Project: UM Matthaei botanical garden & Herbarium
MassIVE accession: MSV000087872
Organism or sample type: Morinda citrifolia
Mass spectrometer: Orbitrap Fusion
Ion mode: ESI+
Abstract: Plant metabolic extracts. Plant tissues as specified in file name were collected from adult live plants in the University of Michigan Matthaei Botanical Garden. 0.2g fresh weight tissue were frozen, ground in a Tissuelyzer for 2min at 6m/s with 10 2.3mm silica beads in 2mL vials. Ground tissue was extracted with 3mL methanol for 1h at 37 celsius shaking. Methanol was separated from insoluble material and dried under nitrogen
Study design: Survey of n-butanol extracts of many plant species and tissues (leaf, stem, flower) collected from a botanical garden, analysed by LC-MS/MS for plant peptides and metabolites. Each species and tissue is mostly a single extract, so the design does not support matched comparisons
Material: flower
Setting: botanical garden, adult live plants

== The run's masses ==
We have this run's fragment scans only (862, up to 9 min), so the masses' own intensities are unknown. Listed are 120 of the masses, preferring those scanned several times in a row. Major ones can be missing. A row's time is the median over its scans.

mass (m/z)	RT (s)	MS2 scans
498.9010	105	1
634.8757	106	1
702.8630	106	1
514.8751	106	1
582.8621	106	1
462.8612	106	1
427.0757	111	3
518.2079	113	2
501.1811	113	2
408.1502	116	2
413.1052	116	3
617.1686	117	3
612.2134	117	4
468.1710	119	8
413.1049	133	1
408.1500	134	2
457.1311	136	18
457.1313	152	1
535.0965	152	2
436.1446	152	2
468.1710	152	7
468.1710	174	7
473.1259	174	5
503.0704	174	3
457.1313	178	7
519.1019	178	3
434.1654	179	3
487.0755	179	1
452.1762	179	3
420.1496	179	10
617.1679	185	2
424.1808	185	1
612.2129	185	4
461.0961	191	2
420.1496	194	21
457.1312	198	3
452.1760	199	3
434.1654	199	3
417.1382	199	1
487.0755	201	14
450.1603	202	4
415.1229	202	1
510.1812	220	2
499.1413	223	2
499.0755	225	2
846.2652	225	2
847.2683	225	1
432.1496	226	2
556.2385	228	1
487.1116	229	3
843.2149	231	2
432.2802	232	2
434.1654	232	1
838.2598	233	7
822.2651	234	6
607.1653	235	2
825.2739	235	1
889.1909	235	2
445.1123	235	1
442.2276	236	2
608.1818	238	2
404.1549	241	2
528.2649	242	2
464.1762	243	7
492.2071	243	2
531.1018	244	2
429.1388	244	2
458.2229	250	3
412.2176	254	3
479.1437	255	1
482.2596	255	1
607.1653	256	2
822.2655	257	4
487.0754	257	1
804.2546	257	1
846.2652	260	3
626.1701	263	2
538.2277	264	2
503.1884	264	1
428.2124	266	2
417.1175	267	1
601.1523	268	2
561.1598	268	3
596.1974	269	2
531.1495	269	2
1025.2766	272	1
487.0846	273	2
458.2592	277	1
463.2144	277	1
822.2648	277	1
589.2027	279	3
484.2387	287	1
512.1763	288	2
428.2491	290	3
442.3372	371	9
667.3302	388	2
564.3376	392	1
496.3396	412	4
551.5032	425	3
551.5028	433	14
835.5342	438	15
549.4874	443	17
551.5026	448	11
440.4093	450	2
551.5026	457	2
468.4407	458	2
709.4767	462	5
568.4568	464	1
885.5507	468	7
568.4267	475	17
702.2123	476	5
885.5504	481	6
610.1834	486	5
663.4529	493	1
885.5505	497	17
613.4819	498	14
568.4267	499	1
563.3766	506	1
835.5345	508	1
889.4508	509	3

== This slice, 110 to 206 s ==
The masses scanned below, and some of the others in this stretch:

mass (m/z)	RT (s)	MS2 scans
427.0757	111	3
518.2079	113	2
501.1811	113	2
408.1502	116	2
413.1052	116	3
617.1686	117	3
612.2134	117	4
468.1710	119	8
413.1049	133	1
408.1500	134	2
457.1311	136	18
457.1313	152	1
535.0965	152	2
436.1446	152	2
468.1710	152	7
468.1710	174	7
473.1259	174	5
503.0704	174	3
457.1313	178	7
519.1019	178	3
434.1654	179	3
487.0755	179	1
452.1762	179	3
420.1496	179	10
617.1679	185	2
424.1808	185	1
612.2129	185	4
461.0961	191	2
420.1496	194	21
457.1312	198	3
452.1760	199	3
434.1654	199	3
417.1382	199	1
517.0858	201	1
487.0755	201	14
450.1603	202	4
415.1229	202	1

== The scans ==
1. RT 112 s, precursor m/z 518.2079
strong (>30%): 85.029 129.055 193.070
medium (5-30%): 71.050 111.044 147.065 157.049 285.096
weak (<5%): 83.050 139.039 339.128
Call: C19H36NO15+; most likely C19H32O15 as [M+NH4]+. No structure assigned. Confidence 0.99.
Annotated peaks: m/z 193.070 C7H13O6+; m/z 157.049 C7H9O4+; m/z 147.065 C6H11O4+; m/z 129.055 C6H9O3+; m/z 111.044 C6H7O2+; m/z 85.029 C4H5O2+; m/z 83.050 C5H7O+; m/z 71.050 C4H7O+

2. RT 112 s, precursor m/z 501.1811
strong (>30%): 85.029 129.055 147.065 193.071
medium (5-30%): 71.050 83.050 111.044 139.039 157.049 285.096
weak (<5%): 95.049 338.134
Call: Comes out with scan 1, and together they fit one molecule, C19H32O15, as [M+NH4]+ there and [M+H]+ here. That would make the ion C19H33O15+.
Annotated peaks: m/z 193.071 C7H13O6+; m/z 157.049 C7H9O4+; m/z 147.065 C6H11O4+; m/z 139.039 C7H7O3+; m/z 129.055 C6H9O3+; m/z 111.044 C6H7O2+; m/z 95.049 C6H7O+; m/z 85.029 C4H5O2+; m/z 83.050 C5H7O+; m/z 71.050 C4H7O+

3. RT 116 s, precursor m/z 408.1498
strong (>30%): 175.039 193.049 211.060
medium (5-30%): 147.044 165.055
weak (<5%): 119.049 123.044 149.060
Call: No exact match. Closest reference: Theviridoside, COC(=O)C1=COC(OC2OC(CO)C(O)C(O)C2O)C2C(CO)=CCC12O ([M+NH4]+ 422.1657), shifted by -14.0157 (-CH2). So [M+NH4]+ of C16H22O11. The formula is firmer than the structure.
Annotated peaks: m/z 211.060 C10H11O5+; m/z 193.049 C10H9O4+; m/z 175.039 C10H7O3+; m/z 165.055 C9H9O3+; m/z 147.044 C9H7O2+; m/z 119.049 C8H7O+

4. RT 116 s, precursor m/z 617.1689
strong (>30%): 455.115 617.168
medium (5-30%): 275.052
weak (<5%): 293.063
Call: C24H34NaO17+; most likely C24H34O17 as [M+Na]+. No structure assigned. Confidence 0.99.
Candidates for C24H34O17 [M+Na]+, with the chance of each: CC(=O)OCC1(O)C=CC2C(C(=O)OC3OC(CO)C(O)C(O)C3O)=COC(OC3OC(CO)C(O)C(O)C3O)C21 (in silico) 12%; CC(=O)OCC1=CC(O)C2C(C(=O)OC3OC(CO)C(O)C(O)C3O)=COC(OC3OC(CO)C(O)C(O)C3O)C12 (in silico) 4%; something else 84%
Annotated peaks: m/z 617.168 C24H34NaO17+ (precursor); m/z 455.115 C18H24NaO12+; m/z 293.063 C12H14NaO7+; m/z 275.052 C12H12NaO6+

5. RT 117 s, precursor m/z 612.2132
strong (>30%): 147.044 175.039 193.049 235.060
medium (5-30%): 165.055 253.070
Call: Elutes with scan 4, and the two masses fit one molecule, C24H34O17, as [M+Na]+ there and [M+NH4]+ here. That would make the ion C24H38NO17+.
Annotated peaks: m/z 253.070 C12H13O6+; m/z 235.060 C12H11O5+; m/z 193.049 C10H9O4+; m/z 175.039 C10H7O3+; m/z 165.055 C9H9O3+; m/z 147.044 C9H7O2+

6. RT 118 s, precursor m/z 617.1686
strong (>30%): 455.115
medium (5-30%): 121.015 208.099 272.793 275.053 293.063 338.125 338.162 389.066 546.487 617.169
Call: C24H34NaO17+; most likely C24H34O17 as [M+Na]+. No structure assigned. Another ion of the same compound would help confirm this. Confidence 0.88.
Annotated peaks: m/z 617.169 C24H34NaO17+ (precursor); m/z 455.115 C18H24NaO12+; m/z 293.063 C12H14NaO7+; m/z 275.053 C12H12NaO6+

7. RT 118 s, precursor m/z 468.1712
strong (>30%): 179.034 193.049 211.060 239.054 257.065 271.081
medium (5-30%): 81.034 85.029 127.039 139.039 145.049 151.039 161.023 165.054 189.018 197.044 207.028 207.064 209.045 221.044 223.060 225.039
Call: Ion formula C18H30NO13+; adduct and structure open. Confidence 1.00.
Annotated peaks: m/z 271.081 C12H15O7+; m/z 257.065 C11H13O7+; m/z 239.054 C11H11O6+; m/z 225.039 C10H9O6+; m/z 223.060 C11H11O5+; m/z 221.044 C11H9O5+; m/z 211.060 C10H11O5+; m/z 209.045 C10H9O5+; m/z 207.028 C10H7O5+; m/z 197.044 C9H9O5+; m/z 193.049 C10H9O4+; m/z 179.034 C9H7O4+; m/z 165.054 C9H9O3+; m/z 161.023 C9H5O3+; m/z 151.039 C8H7O3+; m/z 145.049 C6H9O4+; m/z 139.039 C7H7O3+; m/z 127.039 C6H7O3+; m/z 85.029 C4H5O2+; m/z 81.034 C5H5O+

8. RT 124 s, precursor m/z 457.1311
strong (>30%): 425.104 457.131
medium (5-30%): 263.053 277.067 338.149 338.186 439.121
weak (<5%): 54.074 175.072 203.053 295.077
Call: C18H26NaO12+; most likely C18H26O12 as [M+Na]+. No structure assigned.

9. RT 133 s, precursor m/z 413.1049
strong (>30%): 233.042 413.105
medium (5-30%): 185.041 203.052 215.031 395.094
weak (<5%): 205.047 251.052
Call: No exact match. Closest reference: Geniposidic acid, O=C(O)C1=COC(OC2OC(CO)C(O)C(O)C2O)C2C(CO)=CCC12 ([M+Na]+ 397.1105), shifted by +15.9949 (+O). Ion C16H22NaO11+, neutral C16H22O11. Probably an extra oxygen (hydroxylated or oxidized form); the site is not known. The scaffold is a hypothesis.
Annotated peaks: m/z 413.105 C16H22NaO11+ (precursor); m/z 395.094 C16H20NaO10+ (H2O lost); m/z 251.052 C10H12NaO6+; m/z 233.042 C10H10NaO5+; m/z 215.031 C10H8NaO4+; m/z 205.047 C9H10NaO4+; m/z 203.052 C6H12NaO6+; m/z 185.041 C6H10NaO5+

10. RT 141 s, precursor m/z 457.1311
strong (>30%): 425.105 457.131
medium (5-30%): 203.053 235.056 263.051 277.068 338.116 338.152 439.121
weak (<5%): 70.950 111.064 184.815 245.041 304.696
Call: C18H26NaO12+; most likely C18H26O12 as [M+Na]+. No structure assigned. Confidence 0.96.
Annotated peaks: m/z 457.131 C18H26NaO12+ (precursor); m/z 439.121 C18H24NaO11+ (H2O lost); m/z 425.105 C17H22NaO11+ (CH4O lost); m/z 277.068 C12H14NaO6+; m/z 245.041 C11H10NaO5+; m/z 203.053 C6H12NaO6+

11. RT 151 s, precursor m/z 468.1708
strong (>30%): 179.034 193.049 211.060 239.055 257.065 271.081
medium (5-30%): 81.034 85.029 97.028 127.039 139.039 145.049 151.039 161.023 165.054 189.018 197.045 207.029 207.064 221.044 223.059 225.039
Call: Ion formula C18H30NO13+; adduct and structure open. Confidence 1.00.
Annotated peaks: m/z 271.081 C12H15O7+; m/z 257.065 C11H13O7+; m/z 239.055 C11H11O6+; m/z 225.039 C10H9O6+; m/z 223.059 C11H11O5+; m/z 221.044 C11H9O5+; m/z 211.060 C10H11O5+; m/z 207.064 C11H11O4+; m/z 207.029 C10H7O5+; m/z 197.045 C9H9O5+; m/z 193.049 C10H9O4+; m/z 179.034 C9H7O4+; m/z 165.054 C9H9O3+; m/z 161.023 C9H5O3+; m/z 151.039 C8H7O3+; m/z 145.049 C6H9O4+; m/z 139.039 C7H7O3+; m/z 127.039 C6H7O3+; m/z 97.028 C5H5O2+; m/z 85.029 C4H5O2+; m/z 81.034 C5H5O+

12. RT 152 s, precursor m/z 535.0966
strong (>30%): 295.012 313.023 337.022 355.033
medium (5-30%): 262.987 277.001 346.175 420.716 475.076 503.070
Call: Losses from the precursor: CH4O to 503.070, C2H4O2 to 475.076, C6H12O6 to 355.033. Tentative formulas, best first: C17H27O17S+, score 0.15. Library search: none.

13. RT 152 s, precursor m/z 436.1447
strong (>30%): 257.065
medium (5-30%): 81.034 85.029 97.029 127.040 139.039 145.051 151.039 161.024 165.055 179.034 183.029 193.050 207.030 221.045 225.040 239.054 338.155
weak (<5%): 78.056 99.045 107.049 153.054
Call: C17H26NO12+; most likely C17H22O12 as [M+NH4]+. No structure assigned. Confidence 0.98.
Annotated peaks: m/z 257.065 C11H13O7+; m/z 239.054 C11H11O6+; m/z 225.040 C10H9O6+; m/z 221.045 C11H9O5+; m/z 193.050 C10H9O4+; m/z 183.029 C8H7O5+; m/z 179.034 C9H7O4+; m/z 165.055 C9H9O3+; m/z 161.024 C9H5O3+; m/z 153.054 C8H9O3+; m/z 151.039 C8H7O3+; m/z 139.039 C7H7O3+; m/z 127.040 C6H7O3+; m/z 107.049 C7H7O+; m/z 99.045 C5H7O2+; m/z 97.029 C5H5O2+; m/z 85.029 C4H5O2+; m/z 81.034 C5H5O+

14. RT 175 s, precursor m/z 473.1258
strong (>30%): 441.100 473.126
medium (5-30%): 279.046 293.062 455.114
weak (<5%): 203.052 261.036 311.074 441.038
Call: C18H26NaO13+; most likely C18H26O13 as [M+Na]+. No structure assigned. Confidence 0.96.
Candidates for C18H26O13 [M+Na]+, with the chance of each: COC(=O)C1=COC(OC2OC(CO)C(O)C(O)C2O)C2C1C1OC1C2(O)C(O)OC 24%; COC(=O)C1=COC(OC2OC(CO)C(O)C(O)C2O)C2C(C(=O)OC)CC(O)C12O (in silico) 5%; COC(=O)C1=COC(OC2OC(CO)C(O)C(O)C2O)C2C1C(O)CC2(O)C(=O)OC (in silico) 3%; something else 68%
Annotated peaks: m/z 473.126 C18H26NaO13+ (precursor); m/z 441.100 C17H22NaO12+ (CH4O lost); m/z 311.074 C12H16NaO8+; m/z 279.046 C11H12NaO7+; m/z 203.052 C6H12NaO6+

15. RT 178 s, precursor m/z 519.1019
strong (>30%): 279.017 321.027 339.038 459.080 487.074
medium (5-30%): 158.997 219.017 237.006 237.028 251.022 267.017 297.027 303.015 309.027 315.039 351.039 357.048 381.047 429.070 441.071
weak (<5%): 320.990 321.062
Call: Losses from the precursor: C2H4O2 to 459.080, C6H12O6 to 339.038. No confident formula. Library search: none.

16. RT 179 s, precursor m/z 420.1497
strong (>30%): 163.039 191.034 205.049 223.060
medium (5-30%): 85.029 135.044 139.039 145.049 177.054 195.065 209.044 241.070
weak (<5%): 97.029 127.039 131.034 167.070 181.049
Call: Level 3: related to the [M+NH4]+ ion of Geniposide, COC(=O)C1=COC(OC2OC(CO)C(O)C(O)C2O)C2C(CO)=CCC12, with +O -H2 (+13.9793 Da). Formula C17H22O11, [M+NH4]+. Probably CH2 oxidized to a carbonyl; the site is not known. The scaffold is a hypothesis.
Annotated peaks: m/z 241.070 C11H13O6+; m/z 223.060 C11H11O5+; m/z 209.044 C10H9O5+; m/z 205.049 C11H9O4+; m/z 195.065 C10H11O4+; m/z 191.034 C10H7O4+; m/z 181.049 C9H9O4+; m/z 177.054 C10H9O3+; m/z 167.070 C9H11O3+; m/z 163.039 C9H7O3+; m/z 145.049 C6H9O4+; m/z 135.044 C8H7O2+; m/z 127.039 C6H7O3+; m/z 97.029 C5H5O2+; m/z 85.029 C4H5O2+

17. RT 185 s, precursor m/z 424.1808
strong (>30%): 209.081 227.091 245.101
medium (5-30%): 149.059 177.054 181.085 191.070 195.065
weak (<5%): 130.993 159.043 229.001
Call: C17H30NO11+; most likely C17H26O11 as [M+NH4]+. No structure assigned. Confidence 0.90.
Candidates for C17H26O11 [M+NH4]+, with the chance of each: Ipolamiide, COC(=O)C1=COC(OC2OC(CO)C(O)C(O)C2O)C2C(C)(O)CCC12O 29%; 5,9-epi-penstemoside, COC(=O)C1=COC(OC2OC(CO)C(O)C(O)C2O)C2C(C)CC(O)C12O 6%; Shanzhiside methyl ester, COC(=O)C1=COC(OC2OC(CO)C(O)C(O)C2O)C2C1C(O)CC2(C)O 6%; something else 59%
Annotated peaks: m/z 245.101 C11H17O6+; m/z 227.091 C11H15O5+; m/z 209.081 C11H13O4+; m/z 195.065 C10H11O4+; m/z 191.070 C11H11O3+; m/z 181.085 C10H13O3+; m/z 177.054 C10H9O3+; m/z 149.059 C9H9O2+

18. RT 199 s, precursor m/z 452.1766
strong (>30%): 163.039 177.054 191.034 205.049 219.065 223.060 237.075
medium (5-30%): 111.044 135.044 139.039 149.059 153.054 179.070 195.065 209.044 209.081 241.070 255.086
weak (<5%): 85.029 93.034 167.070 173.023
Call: C18H30NO12+; most likely C18H26O12 as [M+NH4]+. No structure assigned. Confidence 1.00.
Candidates for C18H26O12 [M+NH4]+, with the chance of each: COC(=O)C1=COC(OC2OC(CO)C(O)C(O)C2O)C2C1C=CC2(O)C(O)OC (in silico) 11%; COC(=O)C1=COC(OC2OC(CO)C(O)C(O)C2O)C2C(C(=O)OC)CC(O)C12 6%; something else 83%
Annotated peaks: m/z 255.086 C12H15O6+; m/z 241.070 C11H13O6+; m/z 237.075 C12H13O5+; m/z 223.060 C11H11O5+; m/z 219.065 C12H11O4+; m/z 209.081 C11H13O4+; m/z 209.044 C10H9O5+; m/z 205.049 C11H9O4+; m/z 195.065 C10H11O4+; m/z 191.034 C10H7O4+; m/z 179.070 C10H11O3+; m/z 177.054 C10H9O3+; m/z 167.070 C9H11O3+; m/z 163.039 C9H7O3+; m/z 153.054 C8H9O3+; m/z 149.059 C9H9O2+; m/z 139.039 C7H7O3+; m/z 135.044 C8H7O2+; m/z 111.044 C6H7O2+; m/z 93.034 C6H5O+

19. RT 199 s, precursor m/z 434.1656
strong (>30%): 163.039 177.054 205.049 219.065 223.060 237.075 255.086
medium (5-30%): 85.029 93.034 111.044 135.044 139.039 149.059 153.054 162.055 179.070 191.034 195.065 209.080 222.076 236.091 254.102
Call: Ion formula C18H28NO11+; adduct and structure open. Confidence 1.00.
Candidates for C18H24O11 [M+NH4]+, with the chance of each: COC(=O)C1=COC(OC2OC(CO)C(O)C(O)C2O)C2C(C(=O)OC)=CCC12 (in silico) 10%; something else 90%
Annotated peaks: m/z 255.086 C12H15O6+; m/z 254.102 C12H16NO5+; m/z 237.075 C12H13O5+; m/z 236.091 C12H14NO4+; m/z 223.060 C11H11O5+; m/z 222.076 C11H12NO4+; m/z 219.065 C12H11O4+; m/z 209.080 C11H13O4+; m/z 205.049 C11H9O4+; m/z 195.065 C10H11O4+; m/z 191.034 C10H7O4+; m/z 179.070 C10H11O3+; m/z 177.054 C10H9O3+; m/z 163.039 C9H7O3+; m/z 162.055 C9H8NO2+; m/z 153.054 C8H9O3+; m/z 149.059 C9H9O2+; m/z 139.039 C7H7O3+; m/z 135.044 C8H7O2+; m/z 111.044 C6H7O2+; m/z 93.034 C6H5O+; m/z 85.029 C4H5O2+

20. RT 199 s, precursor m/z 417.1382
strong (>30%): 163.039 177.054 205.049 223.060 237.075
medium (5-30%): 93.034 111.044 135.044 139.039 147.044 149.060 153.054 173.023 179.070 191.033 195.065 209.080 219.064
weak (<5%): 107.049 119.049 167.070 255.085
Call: Comes out with scan 18, and the two masses fit one molecule, C18H26O12, as [M+NH4]+ there and [M+H-H2O]+ here. The ion is then C18H25O11+.
Candidates, with the chance of each: COC(=O)C1=COC(OC2OC(CO)C(O)C(O)C2O)C2C1C=CC2(O)C(O)OC as [M+H-H2O]+ (in silico) 14%; COC(=O)C1=COC(OC2OC(CO)C(O)C(O)C2O)C2C(C(=O)OC)C=CC12 as [M+H]+ (in silico) 4%; something else 82%
Annotated peaks: m/z 237.075 C12H13O5+; m/z 223.060 C11H11O5+; m/z 219.064 C12H11O4+; m/z 209.080 C11H13O4+; m/z 205.049 C11H9O4+; m/z 195.065 C10H11O4+; m/z 191.033 C10H7O4+; m/z 179.070 C10H11O3+; m/z 177.054 C10H9O3+; m/z 167.070 C9H11O3+; m/z 163.039 C9H7O3+; m/z 153.054 C8H9O3+; m/z 149.060 C9H9O2+; m/z 147.044 C9H7O2+; m/z 139.039 C7H7O3+; m/z 135.044 C8H7O2+; m/z 119.049 C8H7O+; m/z 111.044 C6H7O2+; m/z 107.049 C7H7O+; m/z 93.034 C6H5O+

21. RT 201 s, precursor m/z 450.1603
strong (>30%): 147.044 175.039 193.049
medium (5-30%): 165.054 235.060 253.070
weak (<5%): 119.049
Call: [M+NH4]+ of Asperulosidic acid (C18H24O12); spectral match. CC(=O)OCC1=CC(O)C2C(C(=O)O)=COC(OC3OC(CO)C(O)C(O)C3O)C12 Stereochemistry is not determined.
Annotated peaks: m/z 253.070 C12H13O6+; m/z 235.060 C12H11O5+; m/z 193.049 C10H9O4+; m/z 175.039 C10H7O3+; m/z 165.054 C9H9O3+; m/z 147.044 C9H7O2+

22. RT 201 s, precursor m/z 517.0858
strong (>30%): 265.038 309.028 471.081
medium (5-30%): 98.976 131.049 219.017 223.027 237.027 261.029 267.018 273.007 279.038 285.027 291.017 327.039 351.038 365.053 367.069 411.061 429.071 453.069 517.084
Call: Losses from the precursor: CH2O2 to 471.081, CH2O2 + H2O to 453.069. No confident formula. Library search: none.

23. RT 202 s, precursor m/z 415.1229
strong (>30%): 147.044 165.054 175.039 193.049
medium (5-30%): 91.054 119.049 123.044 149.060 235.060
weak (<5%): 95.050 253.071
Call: Appears at about the same time as scan 21, and the two masses fit one molecule, C18H24O12, as [M+NH4]+ there and [M+H-H2O]+ here. Level 2: Asperulosidic acid | C18H24O12 | [M+H-H2O]+ | CC(=O)OCC1=CC(O)C2C(C(=O)O)=COC(OC3OC(CO)C(O)C(O)C3O)C12 Regioisomers cannot be ruled out by MS2.
Annotated peaks: m/z 253.071 C12H13O6+; m/z 235.060 C12H11O5+; m/z 193.049 C10H9O4+; m/z 175.039 C10H7O3+; m/z 165.054 C9H9O3+; m/z 149.060 C9H9O2+; m/z 147.044 C9H7O2+; m/z 123.044 C7H7O2+; m/z 119.049 C8H7O+; m/z 95.050 C6H7O+; m/z 91.054 C7H7+

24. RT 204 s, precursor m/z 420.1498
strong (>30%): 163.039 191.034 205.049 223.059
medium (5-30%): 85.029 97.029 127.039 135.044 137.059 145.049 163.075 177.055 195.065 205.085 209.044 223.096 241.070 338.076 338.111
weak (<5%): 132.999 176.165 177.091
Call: C17H26NO11+; most likely C17H22O11 as [M+NH4]+. No structure assigned. Confidence 0.98.
Candidates for C17H22O11 [M+NH4]+, with the chance of each: COC(=O)C1=COC(OC2OC(CO)C(O)C(O)C2O)C2C1C=CC2(O)C=O 24%; 10-methylixoside, COC(=O)C1=CCC2C(C(=O)O)=COC(OC3OC(CO)C(O)C(O)C3O)C12 10%; COC(=O)C1=COC(OC2OC(CO)C(O)C(O)C2O)C2C(C(=O)O)=CCC12 3%; COC(=O)C1=COC(OC2OC(CO)C(O)C(O)C2O)C2C(C)=CC(=O)C12O (in silico) 3%; something else 60%
Annotated peaks: m/z 241.070 C11H13O6+; m/z 223.096 C12H15O4+; m/z 223.059 C11H11O5+; m/z 209.044 C10H9O5+; m/z 205.085 C12H13O3+; m/z 205.049 C11H9O4+; m/z 195.065 C10H11O4+; m/z 191.034 C10H7O4+; m/z 177.091 C11H13O2+; m/z 177.055 C10H9O3+; m/z 163.075 C10H11O2+; m/z 163.039 C9H7O3+; m/z 145.049 C6H9O4+; m/z 137.059 C8H9O2+; m/z 135.044 C8H7O2+; m/z 127.039 C6H7O3+; m/z 97.029 C5H5O2+; m/z 85.029 C4H5O2+

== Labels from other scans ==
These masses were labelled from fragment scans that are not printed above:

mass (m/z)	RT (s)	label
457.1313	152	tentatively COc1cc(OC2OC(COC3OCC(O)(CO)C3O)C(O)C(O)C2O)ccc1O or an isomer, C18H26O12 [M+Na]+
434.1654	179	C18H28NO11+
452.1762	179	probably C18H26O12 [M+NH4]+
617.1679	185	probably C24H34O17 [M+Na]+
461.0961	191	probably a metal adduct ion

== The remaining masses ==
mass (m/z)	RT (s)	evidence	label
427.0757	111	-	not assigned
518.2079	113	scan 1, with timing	probably [M+NH4]+ of the molecule that gives 501.1811 (C19H32O15)
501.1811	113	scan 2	probably C19H32O15 [M+H]+
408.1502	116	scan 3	probably C16H22O11 [M+NH4]+
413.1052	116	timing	probably [M+Na]+ of the molecule that gives 408.1502 (C16H22O11)
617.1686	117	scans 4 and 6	probably C24H34O17 [M+Na]+
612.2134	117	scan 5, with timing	probably [M+NH4]+ of the molecule that gives 617.1686 (C24H34O17)
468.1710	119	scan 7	C18H30NO13+
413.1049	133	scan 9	probably C16H22O11 [M+Na]+
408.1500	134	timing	probably [M+NH4]+ of the molecule that gives 413.1049 (C16H22O11)
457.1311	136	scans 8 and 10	probably C18H26O12 [M+Na]+
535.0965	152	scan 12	not assigned
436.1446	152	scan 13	probably C17H22O12 [M+NH4]+
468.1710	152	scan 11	C18H30NO13+
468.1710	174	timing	probably [M+NH4]+ of the molecule that gives 473.1259 (C18H26O13)
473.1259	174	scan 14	probably C18H26O13 [M+Na]+
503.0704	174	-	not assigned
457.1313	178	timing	probably [M+Na]+ of the molecule that gives 452.1762 (C18H26O12)
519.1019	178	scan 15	not assigned
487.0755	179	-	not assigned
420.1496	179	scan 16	probably C17H22O11 [M+NH4]+
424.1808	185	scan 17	probably C17H26O11 [M+NH4]+
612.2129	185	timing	probably [M+NH4]+ of the molecule that gives 617.1679 (C24H34O17)
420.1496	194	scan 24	probably C17H22O11 [M+NH4]+
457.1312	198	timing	probably [M+Na]+ of the molecule that gives 452.1760 (C18H26O12)
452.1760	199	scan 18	probably C18H26O12 [M+NH4]+
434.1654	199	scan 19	C18H28NO11+
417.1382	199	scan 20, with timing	probably [M+H-H2O]+ of the molecule that gives 452.1760 (C18H26O12)
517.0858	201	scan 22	not assigned
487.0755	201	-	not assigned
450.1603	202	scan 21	putatively Asperulosidic acid or an isomer, C18H24O12 [M+NH4]+
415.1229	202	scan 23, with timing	probably [M+H-H2O]+ of the molecule that gives 450.1603 (putatively Asperulosidic acid or an isomer)

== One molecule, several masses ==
- At 113 s, 2 masses probably come from one molecule, C19H32O15: 501.1811 [M+H]+ and 518.2079 [M+NH4]+.
- At 116 s, 2 masses probably come from one molecule, C16H22O11: 408.1502 [M+NH4]+ and 413.1052 [M+Na]+.
- At 117 s, 2 masses probably come from one molecule, C24H34O17: 617.1686 [M+Na]+ and 612.2134 [M+NH4]+.
- At 133 s, 2 masses probably come from one molecule, C16H22O11: 413.1049 [M+Na]+ and 408.1500 [M+NH4]+.
- At 174 s, 2 masses probably come from one molecule, C18H26O13: 473.1259 [M+Na]+ and 468.1710 [M+NH4]+.
- At 179 s, 2 masses probably come from one molecule, C18H26O12: 452.1762 [M+NH4]+ and 457.1313 [M+Na]+.
- At 185 s, 2 masses probably come from one molecule, C24H34O17: 617.1679 [M+Na]+ and 612.2129 [M+NH4]+.
- At 199 s, 3 masses probably come from one molecule, C18H26O12: 452.1760 [M+NH4]+, 457.1312 [M+Na]+ and 417.1382 [M+H-H2O]+.
- At 202 s, 2 masses probably come from one molecule, putatively Asperulosidic acid or an isomer (C18H24O12): 450.1603 [M+NH4]+ and 415.1229 [M+H-H2O]+.